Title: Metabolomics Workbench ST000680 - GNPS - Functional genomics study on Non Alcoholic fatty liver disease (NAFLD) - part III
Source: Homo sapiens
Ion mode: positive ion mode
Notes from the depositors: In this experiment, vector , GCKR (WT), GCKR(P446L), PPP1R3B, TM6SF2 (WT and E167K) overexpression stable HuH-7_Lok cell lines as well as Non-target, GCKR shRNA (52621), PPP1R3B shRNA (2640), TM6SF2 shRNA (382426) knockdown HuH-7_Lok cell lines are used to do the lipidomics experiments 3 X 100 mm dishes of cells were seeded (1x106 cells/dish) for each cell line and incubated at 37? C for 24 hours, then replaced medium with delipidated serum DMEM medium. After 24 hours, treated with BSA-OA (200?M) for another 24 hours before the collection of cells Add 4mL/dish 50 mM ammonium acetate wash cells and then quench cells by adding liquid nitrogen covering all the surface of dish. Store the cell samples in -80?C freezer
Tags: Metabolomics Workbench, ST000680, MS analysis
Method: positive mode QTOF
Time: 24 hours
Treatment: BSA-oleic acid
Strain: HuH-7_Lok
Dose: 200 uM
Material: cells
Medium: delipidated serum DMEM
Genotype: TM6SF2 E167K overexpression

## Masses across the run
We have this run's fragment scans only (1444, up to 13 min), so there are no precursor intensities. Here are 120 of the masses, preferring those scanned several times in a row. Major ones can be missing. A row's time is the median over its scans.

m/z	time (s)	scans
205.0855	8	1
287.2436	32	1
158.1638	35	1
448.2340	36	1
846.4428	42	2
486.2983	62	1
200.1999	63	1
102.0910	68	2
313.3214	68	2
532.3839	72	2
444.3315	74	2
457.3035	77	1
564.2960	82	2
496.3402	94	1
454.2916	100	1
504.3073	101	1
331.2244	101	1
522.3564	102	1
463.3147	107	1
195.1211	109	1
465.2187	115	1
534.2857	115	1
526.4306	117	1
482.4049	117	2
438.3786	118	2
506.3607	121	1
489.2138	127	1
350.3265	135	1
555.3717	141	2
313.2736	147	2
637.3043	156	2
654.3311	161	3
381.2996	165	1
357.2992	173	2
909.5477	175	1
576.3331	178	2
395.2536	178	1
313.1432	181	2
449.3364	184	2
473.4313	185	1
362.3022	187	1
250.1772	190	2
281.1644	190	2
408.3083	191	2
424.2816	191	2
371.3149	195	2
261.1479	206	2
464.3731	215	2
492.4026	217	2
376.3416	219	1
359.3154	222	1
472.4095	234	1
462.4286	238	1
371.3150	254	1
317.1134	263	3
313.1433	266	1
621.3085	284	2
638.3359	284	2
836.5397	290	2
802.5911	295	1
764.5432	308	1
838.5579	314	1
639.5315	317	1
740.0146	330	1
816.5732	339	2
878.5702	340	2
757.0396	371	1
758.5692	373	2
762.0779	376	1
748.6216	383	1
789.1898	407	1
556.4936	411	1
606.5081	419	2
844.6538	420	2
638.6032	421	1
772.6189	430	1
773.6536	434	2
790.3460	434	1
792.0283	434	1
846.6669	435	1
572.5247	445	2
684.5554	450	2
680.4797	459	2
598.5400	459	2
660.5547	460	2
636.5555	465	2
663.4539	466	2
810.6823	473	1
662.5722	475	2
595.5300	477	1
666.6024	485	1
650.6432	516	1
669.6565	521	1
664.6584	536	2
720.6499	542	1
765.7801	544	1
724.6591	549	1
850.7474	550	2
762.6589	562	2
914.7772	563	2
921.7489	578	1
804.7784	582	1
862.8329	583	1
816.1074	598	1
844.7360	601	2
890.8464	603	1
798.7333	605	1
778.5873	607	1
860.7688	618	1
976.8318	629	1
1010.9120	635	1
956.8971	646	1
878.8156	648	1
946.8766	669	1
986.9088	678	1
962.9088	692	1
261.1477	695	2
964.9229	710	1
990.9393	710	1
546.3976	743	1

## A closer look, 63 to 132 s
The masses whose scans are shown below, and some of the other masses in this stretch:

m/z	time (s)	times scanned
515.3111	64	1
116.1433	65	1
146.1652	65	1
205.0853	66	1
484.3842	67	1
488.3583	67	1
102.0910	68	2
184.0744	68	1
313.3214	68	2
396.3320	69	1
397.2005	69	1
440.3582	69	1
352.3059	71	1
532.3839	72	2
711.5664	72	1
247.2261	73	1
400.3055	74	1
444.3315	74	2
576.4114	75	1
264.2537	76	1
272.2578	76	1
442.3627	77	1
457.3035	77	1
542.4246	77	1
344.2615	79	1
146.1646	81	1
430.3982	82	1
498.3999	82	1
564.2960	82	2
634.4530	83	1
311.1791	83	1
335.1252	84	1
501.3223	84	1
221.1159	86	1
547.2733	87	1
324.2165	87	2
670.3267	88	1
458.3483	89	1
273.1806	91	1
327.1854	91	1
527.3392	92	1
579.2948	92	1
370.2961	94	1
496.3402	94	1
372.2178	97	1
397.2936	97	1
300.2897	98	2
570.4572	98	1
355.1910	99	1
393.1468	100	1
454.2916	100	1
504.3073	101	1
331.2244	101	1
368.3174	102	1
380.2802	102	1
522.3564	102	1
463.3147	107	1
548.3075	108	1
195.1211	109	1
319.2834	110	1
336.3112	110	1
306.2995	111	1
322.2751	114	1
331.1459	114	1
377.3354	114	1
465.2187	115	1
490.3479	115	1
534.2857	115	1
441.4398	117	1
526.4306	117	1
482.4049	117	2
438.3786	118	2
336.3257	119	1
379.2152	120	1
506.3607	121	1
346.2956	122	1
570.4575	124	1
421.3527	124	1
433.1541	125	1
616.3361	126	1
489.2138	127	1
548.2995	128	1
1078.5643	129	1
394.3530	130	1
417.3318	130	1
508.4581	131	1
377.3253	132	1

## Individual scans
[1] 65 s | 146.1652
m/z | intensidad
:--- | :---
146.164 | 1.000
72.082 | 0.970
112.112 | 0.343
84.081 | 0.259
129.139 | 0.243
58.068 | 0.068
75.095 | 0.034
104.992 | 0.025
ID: Best ion formula, uncertain: C7H20N3+. This spectrum alone may not be enough to confirm it.

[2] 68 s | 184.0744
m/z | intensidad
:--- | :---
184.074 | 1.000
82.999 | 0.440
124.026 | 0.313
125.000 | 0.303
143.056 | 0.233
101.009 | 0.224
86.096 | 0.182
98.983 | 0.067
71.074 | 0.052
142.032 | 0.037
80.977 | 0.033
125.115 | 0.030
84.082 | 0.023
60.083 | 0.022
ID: Best ion formula, uncertain: C5H15NO4P+.

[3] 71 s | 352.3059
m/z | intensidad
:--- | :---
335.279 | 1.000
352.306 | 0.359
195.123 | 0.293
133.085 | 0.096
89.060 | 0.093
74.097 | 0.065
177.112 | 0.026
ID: C18H42NO5+; most likely C18H38O5 as [M+NH4]+. No structure assigned.
Peaks:
- 195.123 = C8H19O5+ loss of C10H23N
- 335.279 = C18H39O5+ loss of NH3
- 352.306 = precursor
Candidates for C18H38O5 [M+NH4]+, with the chance of each:
- 2-[2-[2-(2-decoxyethoxy)ethoxy]ethoxy]ethanol, CCCCCCCCCCOCCOCCOCCOCCO 49%
- 2-[2-[2-[2-(8-methylnonoxy)ethoxy]ethoxy]ethoxy]ethanol, CC(C)CCCCCCCOCCOCCOCCOCCO 4%
- other 47%

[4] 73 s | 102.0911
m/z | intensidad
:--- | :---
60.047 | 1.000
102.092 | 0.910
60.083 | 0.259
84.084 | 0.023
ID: Best ion formula, uncertain: C5H12NO+.

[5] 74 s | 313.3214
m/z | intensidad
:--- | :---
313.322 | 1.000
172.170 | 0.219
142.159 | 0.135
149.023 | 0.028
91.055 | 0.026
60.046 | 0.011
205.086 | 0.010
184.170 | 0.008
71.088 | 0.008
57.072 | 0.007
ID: C19H41N2O+; most likely C19H40N2O as [M+H]+. No structure assigned.
Peaks:
- 142.159 = C9H20N+ loss of C10H21NO
- 172.170 = C10H22NO+ loss of C9H19N
- 313.322 = precursor

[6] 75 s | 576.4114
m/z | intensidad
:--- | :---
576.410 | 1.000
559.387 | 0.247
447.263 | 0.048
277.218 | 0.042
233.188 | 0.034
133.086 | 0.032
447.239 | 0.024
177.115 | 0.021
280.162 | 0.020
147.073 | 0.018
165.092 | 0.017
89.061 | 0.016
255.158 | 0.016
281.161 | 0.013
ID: Precursor loses NH3 to 559.387. By mass alone: 133.086 C6H13O3+, 89.061 C4H9O2+.

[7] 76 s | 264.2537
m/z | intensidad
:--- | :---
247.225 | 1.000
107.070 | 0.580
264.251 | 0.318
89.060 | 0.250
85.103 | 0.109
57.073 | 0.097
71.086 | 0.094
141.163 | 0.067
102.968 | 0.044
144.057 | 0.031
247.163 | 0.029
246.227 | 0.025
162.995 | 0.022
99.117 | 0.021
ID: C14H34NO3+; most likely C14H30O3 as [M+NH4]+. No structure assigned.
Peaks:
- 71.086 = C5H11+
- 107.070 = C4H11O3+ loss of C10H23N
- 141.163 = C10H21+
- 247.225 = C14H31O3+ loss of NH3
- 264.251 = precursor
Candidates for C14H30O3 [M+NH4]+, with the chance of each:
- 2-(2-decoxyethoxy)ethanol, CCCCCCCCCCOCCOCCO 42%
- 2-[2-(8-methylnonoxy)ethoxy]ethanol, CC(C)CCCCCCCOCCOCCO 5%
- 2-[2-(3-methylnonoxy)ethoxy]ethanol, CCCCCCC(C)CCOCCOCCO 4%
- 2-[2-(7-methylnonoxy)ethoxy]ethanol, CCC(C)CCCCCCOCCOCCO 3%
- other 46%

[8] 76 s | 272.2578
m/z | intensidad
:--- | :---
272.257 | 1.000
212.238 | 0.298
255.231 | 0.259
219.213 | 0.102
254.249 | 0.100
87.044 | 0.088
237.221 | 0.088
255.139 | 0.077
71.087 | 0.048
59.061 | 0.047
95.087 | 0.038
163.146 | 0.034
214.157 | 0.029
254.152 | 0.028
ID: C16H34NO2+; most likely C16H33NO2 as [M+H]+. No structure assigned. This scan alone may not settle the call.
Peaks:
- 87.044 = C4H7O2+ loss of C12H27N
- 212.238 = C14H30N+ loss of C2H4O2
- 237.221 = C16H29O+ loss of H2O + NH3
- 254.249 = C16H32NO+ loss of H2O
- 255.231 = C16H31O2+ loss of NH3
- 272.257 = precursor

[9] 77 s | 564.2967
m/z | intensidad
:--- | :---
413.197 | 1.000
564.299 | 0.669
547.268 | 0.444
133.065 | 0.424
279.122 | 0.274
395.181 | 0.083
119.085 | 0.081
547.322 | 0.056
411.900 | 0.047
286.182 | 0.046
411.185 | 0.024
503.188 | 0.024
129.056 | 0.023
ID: C33H42NO7+; most likely C33H38O7 as [M+NH4]+. No structure assigned.
Peaks:
- 119.085 = C9H11+
- 133.065 = C9H9O+
- 279.122 = C15H19O5+
- 286.182 = C18H24NO2+
- 413.197 = C24H29O6+ loss of C9H13NO
- 547.268 = C33H39O7+ loss of NH3
- 564.299 = precursor

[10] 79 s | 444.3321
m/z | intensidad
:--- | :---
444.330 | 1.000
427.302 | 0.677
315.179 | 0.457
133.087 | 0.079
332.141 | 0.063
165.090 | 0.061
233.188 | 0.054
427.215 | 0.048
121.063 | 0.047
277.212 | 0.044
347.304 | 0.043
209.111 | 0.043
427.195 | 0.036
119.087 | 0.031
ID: Ion formula C24H46NO6+; adduct and structure open. This scan alone may not settle the call.

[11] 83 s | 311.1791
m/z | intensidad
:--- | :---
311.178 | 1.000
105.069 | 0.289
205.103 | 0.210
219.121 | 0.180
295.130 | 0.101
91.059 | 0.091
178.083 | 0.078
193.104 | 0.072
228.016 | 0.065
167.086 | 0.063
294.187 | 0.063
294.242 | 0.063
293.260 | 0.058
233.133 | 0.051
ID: Precursor loses C6H6 to 233.133. Candidate ion formulas, none certain: C16H27N2O2S+ 0.50. If right, neutral C16H26N2O2S, [M+H]+. If C16H27N2O2S+: peaks explained: 233.133 C10H21N2O2S+, 219.121 C14H19S+, 205.103 C13H17S+, 193.104 C12H17S+, 105.069 C8H9+.

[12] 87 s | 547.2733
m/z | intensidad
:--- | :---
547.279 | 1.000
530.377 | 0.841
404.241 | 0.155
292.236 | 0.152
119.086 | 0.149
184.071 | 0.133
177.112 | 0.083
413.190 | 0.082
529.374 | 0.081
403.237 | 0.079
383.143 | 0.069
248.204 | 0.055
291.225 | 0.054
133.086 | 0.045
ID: Appears at about the same time as scan 9, and together they fit one molecule, C33H38O7, as [M+NH4]+ there and [M+H]+ here. Going by this scan only: By mass alone: 133.086 C6H13O3+, 119.086 C9H11+.

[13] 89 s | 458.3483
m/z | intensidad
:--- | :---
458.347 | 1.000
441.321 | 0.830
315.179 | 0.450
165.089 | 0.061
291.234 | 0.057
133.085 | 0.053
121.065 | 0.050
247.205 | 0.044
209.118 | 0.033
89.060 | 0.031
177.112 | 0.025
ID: C25H48NO6+; most likely C25H44O6 as [M+NH4]+. No structure assigned. Likely class: Benzene and substituted derivatives.
Peaks:
- 121.065 = C8H9O+
- 247.205 = C17H27O+
- 315.179 = C16H27O6+ loss of C9H21N
- 441.321 = C25H45O6+ loss of NH3
- 458.347 = precursor
Candidates for C25H44O6 [M+NH4]+, with the chance of each:
- CCCCCCC(C)(C)c1ccc(OCCOCCOCCOCCOCCO)cc1 50%
- CCCCCCCCCc1ccc(OCCOCCOCCOCCOCCO)cc1 6%
- CCC(C)CCC(CC)c1ccc(OCCOCCOCCOCCOCCO)cc1 4%
- CCCCCC(C)(CC)c1ccc(OCCOCCOCCOCCOCCO)cc1 4%
- other 36%

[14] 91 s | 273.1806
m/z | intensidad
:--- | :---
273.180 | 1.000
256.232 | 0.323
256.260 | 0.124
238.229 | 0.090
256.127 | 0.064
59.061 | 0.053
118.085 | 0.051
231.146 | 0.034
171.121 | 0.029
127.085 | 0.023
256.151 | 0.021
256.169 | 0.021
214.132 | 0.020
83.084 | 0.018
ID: By mass alone: 118.085 C5H12NO2+, 83.084 C6H11+, 59.061 C2H7N2+.

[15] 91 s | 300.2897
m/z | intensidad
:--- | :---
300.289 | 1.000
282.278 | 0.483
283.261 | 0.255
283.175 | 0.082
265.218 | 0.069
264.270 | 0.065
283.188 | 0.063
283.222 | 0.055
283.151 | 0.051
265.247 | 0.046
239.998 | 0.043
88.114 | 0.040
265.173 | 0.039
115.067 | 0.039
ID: Ion formula C18H38NO2+; adduct and structure open.

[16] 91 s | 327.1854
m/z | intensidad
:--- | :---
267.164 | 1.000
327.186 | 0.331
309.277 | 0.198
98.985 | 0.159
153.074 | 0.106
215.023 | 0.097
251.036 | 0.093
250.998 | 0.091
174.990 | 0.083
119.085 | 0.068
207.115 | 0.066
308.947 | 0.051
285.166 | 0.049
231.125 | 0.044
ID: Precursor loses C2H4O2 to 267.164. By mass alone: 119.085 C9H11+.

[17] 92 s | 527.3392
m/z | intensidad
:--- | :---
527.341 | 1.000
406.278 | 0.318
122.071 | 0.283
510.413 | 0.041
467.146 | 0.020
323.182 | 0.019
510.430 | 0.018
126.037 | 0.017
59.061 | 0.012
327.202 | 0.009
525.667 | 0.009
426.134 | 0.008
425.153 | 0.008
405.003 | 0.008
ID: C30H47N4O2S+; most likely C30H47N4O2S as [M]+. No structure assigned.
Peaks:
- 122.071 = C6H8N3+
- 126.037 = C6H8NS+
- 323.182 = C22H27S+
- 406.278 = C24H40NO2S+ loss of C6H7N3
- 527.341 = precursor
Candidates for C30H47N4O2S [M]+, with the chance of each:
- CCCCCC=CCC=CCCCCCCCC(=O)OCCc1sc[n+](Cc2cnc(C)nc2N)c1C (in silico) 13%
- CCCCCC=CCC=CCCCCCCCC(=O)Nc1nc(C)ncc1C[n+]1csc(CCO)c1C (in silico) 6%
- other 81%

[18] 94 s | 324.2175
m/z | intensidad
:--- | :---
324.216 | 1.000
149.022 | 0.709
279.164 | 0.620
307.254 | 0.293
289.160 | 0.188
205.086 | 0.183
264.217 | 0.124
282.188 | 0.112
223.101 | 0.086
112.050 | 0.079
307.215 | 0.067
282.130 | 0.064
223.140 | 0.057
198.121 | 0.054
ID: Best ion formula, uncertain: C18H30NO4+. This scan alone may not settle the call.

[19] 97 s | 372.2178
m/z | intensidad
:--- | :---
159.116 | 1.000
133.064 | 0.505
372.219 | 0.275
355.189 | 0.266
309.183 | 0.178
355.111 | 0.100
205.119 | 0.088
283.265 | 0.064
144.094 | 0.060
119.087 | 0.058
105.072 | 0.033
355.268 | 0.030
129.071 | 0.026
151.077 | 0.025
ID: C22H30NO4+; most likely C22H26O4 as [M+NH4]+. No structure assigned.
Peaks:
- 133.064 = C9H9O+
- 159.116 = C12H15+
- 309.183 = C21H25O2+ loss of CH5NO2
- 355.189 = C22H27O4+ loss of NH3
- 372.219 = precursor

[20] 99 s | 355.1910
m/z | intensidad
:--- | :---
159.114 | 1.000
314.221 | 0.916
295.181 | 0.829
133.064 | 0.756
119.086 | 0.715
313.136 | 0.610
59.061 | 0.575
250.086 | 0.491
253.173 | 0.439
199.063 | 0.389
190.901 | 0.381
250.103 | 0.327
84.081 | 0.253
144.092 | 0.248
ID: Appears at about the same time as scan 19, and together they fit one molecule, C22H26O4, as [M+NH4]+ there and [M+H]+ here. Going by this scan only: By mass alone: 119.086 C9H11+, 84.081 C5H10N+, 59.061 C2H7N2+.

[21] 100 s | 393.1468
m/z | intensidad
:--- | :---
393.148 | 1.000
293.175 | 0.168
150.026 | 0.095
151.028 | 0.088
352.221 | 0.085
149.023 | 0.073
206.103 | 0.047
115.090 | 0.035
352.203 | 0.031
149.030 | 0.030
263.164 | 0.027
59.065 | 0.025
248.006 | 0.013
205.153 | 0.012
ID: Elutes with scan 19, and together they fit one molecule, C22H26O4, as [M+NH4]+ there and [M+K]+ here. So this ion is probably C22H26KO4+.

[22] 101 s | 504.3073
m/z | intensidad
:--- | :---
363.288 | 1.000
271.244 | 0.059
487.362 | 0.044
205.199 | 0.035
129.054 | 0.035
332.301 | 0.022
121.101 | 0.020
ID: lysophosphatidylethanolamine; LPE 20:3; C25H46NO7P; [M+H]+.
Peaks:
- 271.244 = C20H31+
- 363.288 = C23H39O3+ loss of C2H8NO4P

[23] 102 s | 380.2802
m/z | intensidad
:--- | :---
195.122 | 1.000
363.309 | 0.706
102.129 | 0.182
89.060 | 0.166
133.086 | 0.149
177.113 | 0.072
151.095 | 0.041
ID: By mass alone: 102.129 C6H16N+, 89.060 C4H9O2+.

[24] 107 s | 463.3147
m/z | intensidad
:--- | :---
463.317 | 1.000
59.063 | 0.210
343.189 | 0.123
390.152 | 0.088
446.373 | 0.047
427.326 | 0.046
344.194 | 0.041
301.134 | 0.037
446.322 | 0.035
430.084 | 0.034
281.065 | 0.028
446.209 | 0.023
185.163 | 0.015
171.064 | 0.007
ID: Best ion formula, uncertain: C26H43N2O5+. This ion alone may not settle the call.

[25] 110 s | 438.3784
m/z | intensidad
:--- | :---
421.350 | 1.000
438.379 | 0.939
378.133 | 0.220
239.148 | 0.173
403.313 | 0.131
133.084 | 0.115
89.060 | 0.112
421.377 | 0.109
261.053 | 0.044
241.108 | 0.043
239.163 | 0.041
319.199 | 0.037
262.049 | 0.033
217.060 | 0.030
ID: C23H52NO6+; most likely C23H48O6 as [M+NH4]+. No structure assigned. This scan alone may not settle the call.
Peaks:
- 239.148 = C10H23O6+ loss of C13H29N
- 239.163 = C14H23O3+
- 421.350 = C23H49O6+ loss of NH3
- 438.379 = precursor
Candidates for C23H48O6 [M+NH4]+, with the chance of each:
- 2-[2-[2-[2-(2-tridecoxyethoxy)ethoxy]ethoxy]ethoxy]ethanol, CCCCCCCCCCCCCOCCOCCOCCOCCOCCO 16%
- CCCCCCCCCCCC(C)OCCOCCOCCOCCOCCO (in silico) 7%
- CC(C)CC(C)CCCC(C)CCOCCOCCOCCOCCOCCO 3%
- other 74%

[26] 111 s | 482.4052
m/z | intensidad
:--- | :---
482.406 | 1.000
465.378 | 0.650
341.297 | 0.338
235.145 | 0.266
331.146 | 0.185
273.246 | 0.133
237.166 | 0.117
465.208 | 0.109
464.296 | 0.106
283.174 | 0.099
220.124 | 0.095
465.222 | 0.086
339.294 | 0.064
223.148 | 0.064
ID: Best ion formula, uncertain: C25H56NO7+. This scan alone may not settle the call.

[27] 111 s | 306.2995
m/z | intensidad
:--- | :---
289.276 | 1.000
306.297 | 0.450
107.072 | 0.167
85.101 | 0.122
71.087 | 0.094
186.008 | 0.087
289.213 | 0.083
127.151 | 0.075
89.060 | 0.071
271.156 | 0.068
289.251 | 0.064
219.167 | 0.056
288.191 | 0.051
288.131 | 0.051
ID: Ion formula C17H40NO3+; adduct and structure open. This scan alone may not settle the call.

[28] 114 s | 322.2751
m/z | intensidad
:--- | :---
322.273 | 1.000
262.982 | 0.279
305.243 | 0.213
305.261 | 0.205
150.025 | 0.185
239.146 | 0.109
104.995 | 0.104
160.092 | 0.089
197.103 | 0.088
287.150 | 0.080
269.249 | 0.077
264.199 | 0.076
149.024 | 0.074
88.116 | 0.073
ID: No annotation.

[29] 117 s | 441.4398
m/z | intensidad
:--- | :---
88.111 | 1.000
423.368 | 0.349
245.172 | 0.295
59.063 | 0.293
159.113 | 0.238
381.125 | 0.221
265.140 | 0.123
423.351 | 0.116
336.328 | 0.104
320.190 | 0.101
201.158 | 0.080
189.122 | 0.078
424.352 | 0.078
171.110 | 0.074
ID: By mass alone: 88.111 C5H14N+.

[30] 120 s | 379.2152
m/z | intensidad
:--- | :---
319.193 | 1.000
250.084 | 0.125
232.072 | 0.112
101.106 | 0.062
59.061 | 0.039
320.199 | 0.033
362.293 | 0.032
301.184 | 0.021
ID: Precursor loses C2H4O2 to 319.193. By mass alone: 101.106 C5H13N2+.

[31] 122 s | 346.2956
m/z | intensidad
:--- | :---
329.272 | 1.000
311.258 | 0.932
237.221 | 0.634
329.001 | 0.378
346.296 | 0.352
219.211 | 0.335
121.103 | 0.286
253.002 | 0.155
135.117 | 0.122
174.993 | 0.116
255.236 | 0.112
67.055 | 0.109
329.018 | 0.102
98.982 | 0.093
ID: Best ion formula, uncertain: C19H40NO4+. This ion alone may not settle the call.

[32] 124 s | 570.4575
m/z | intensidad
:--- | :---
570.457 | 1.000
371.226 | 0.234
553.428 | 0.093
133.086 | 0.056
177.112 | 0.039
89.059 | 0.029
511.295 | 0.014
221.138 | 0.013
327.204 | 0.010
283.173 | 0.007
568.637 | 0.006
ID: C29H64NO9+; most likely C29H60O9 as [M+NH4]+. No structure assigned.
Peaks:
- 89.059 = C4H9O2+
- 133.086 = C6H13O3+
- 177.112 = C8H17O4+
- 221.138 = C10H21O5+
- 371.226 = C16H35O9+ loss of C13H29N
- 553.428 = C29H61O9+ loss of NH3
- 570.457 = precursor
Candidates for C29H60O9 [M+NH4]+, with the chance of each:
- CCCCCCCCCCCC(C)OCCOCCOCCOCCOCCOCCOCCOCCO 23%
- CCCCCCCCCCCCCOCCOCCOCCOCCOCCOCCOCCOCCO 6%
- CCCCCCC(CCCCCC)OCCOCCOCCOCCOCCOCCOCCOCCO (in silico) 3%
- other 68%

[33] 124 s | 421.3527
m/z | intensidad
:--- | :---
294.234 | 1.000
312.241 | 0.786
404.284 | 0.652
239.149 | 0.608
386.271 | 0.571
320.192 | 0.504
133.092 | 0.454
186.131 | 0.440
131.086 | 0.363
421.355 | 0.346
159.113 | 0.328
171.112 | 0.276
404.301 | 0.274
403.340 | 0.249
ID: Ion formula C23H49O6+; adduct and structure open. This ion alone may not settle the call.

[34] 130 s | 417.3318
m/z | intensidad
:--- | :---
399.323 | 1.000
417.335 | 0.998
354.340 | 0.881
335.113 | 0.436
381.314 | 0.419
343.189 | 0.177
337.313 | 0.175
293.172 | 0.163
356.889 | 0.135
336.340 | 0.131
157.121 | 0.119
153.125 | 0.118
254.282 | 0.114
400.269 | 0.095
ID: Precursor loses H2O to 399.323.

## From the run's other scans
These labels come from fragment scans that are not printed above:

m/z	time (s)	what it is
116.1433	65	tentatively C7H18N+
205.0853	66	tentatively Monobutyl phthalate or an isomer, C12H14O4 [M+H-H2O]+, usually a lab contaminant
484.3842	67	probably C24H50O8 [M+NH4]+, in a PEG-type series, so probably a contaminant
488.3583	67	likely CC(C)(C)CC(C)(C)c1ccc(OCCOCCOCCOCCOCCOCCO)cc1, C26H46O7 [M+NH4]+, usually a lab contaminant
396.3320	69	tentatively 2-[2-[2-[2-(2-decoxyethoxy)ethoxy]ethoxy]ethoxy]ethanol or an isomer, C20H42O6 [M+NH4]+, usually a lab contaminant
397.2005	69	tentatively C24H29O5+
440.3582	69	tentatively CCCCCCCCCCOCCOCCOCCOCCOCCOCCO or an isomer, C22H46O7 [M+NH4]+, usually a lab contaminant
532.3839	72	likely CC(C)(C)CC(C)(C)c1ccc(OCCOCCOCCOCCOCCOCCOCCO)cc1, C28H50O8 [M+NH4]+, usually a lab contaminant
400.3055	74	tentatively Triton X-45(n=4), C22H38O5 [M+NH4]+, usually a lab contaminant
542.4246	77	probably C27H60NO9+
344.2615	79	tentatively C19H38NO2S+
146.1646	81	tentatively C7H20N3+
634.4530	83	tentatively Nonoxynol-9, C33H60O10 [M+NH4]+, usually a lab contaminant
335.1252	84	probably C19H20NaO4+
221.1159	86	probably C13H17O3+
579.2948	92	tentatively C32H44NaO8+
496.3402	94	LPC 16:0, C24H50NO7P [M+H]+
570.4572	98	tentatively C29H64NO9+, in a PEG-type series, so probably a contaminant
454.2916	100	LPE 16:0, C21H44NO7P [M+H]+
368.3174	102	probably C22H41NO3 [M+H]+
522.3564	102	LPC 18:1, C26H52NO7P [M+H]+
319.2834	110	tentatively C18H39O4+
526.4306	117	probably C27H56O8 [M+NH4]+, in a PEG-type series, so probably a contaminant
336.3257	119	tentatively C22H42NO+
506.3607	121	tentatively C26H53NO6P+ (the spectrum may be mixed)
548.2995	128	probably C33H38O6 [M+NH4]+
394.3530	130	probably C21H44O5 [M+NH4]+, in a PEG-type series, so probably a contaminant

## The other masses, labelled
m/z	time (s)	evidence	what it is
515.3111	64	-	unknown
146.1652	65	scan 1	tentatively C7H20N3+
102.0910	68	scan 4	tentatively C5H12NO+
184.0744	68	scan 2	tentatively C5H15NO4P+
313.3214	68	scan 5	probably C19H40N2O [M+H]+
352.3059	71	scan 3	probably C18H38O5 [M+NH4]+, in a PEG-type series, so probably a contaminant
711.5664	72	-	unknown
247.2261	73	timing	probably [M+H]+ of the molecule that gives 264.2537 (C14H30O3), in a PEG-type series, so probably a contaminant
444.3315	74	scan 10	probably C24H46NO6+, in a PEG-type series, so probably a contaminant
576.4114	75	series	probably a PEG-type polymer or detergent, one of a series 44.026 Da apart in neutral mass
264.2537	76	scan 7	probably C14H30O3 [M+NH4]+, in a PEG-type series, so probably a contaminant
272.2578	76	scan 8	probably C16H33NO2 [M+H]+
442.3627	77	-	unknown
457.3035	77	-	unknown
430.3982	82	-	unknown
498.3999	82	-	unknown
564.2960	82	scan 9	probably C33H38O7 [M+NH4]+
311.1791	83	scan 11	unknown
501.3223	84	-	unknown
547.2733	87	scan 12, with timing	probably [M+H]+ of the molecule that gives 564.2960 (C33H38O7)
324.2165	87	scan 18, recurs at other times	tentatively C18H30NO4+ (perhaps background, or a peak's tail)
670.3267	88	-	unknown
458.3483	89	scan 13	probably C25H44O6 [M+NH4]+
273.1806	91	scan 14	unknown
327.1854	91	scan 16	unknown
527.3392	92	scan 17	probably C30H47N4O2S [M]+
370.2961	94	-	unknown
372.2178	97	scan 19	probably C22H26O4 [M+NH4]+
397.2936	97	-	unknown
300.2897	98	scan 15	probably C18H38NO2+
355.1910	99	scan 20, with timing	probably [M+H]+ of the molecule that gives 372.2178 (C22H26O4)
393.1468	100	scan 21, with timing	probably [M+K]+ of the molecule that gives 372.2178 (C22H26O4)
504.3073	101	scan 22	LPE 20:3, C25H46NO7P [M+H]+
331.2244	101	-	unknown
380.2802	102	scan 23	unknown
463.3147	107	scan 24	tentatively C26H43N2O5+
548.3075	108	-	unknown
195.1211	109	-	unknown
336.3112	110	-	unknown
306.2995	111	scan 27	probably C17H40NO3+, in a PEG-type series, so probably a contaminant
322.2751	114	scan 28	unknown
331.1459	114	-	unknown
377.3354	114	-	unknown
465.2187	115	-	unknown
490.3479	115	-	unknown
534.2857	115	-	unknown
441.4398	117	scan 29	unknown
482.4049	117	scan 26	tentatively C25H56NO7+, in a PEG-type series, so probably a contaminant
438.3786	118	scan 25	probably C23H48O6 [M+NH4]+, in a PEG-type series, so probably a contaminant
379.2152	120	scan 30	unknown
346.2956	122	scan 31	tentatively C19H40NO4+
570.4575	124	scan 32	probably C29H60O9 [M+NH4]+, in a PEG-type series, so probably a contaminant
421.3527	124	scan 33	probably C23H49O6+
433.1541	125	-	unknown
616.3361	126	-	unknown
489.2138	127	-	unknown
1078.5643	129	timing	probably [2M+NH4]+ of the molecule that gives 548.2995 (C33H38O6)
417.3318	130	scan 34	unknown
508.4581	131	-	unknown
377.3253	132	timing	probably [M+H]+ of the molecule that gives 394.3530 (C21H44O5), in a PEG-type series, so probably a contaminant

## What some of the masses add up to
- At 76 s, 2 masses probably come from one molecule, C14H30O3, in a PEG-type series, so probably a contaminant: 264.2537 [M+NH4]+ and 247.2261 [M+H]+.
- At 82 s, 2 masses probably come from one molecule, C33H38O7: 564.2960 [M+NH4]+ and 547.2733 [M+H]+.
- At 97 s, 3 masses probably come from one molecule, C22H26O4: 372.2178 [M+NH4]+, 355.1910 [M+H]+ and 393.1468 [M+K]+.
- At 128 s, 2 masses probably come from one molecule, C33H38O6: 548.2995 [M+NH4]+ and 1078.5643 [2M+NH4]+.
- At 130 s, 2 masses probably come from one molecule, C21H44O5, in a PEG-type series, so probably a contaminant: 394.3530 [M+NH4]+ and 377.3253 [M+H]+.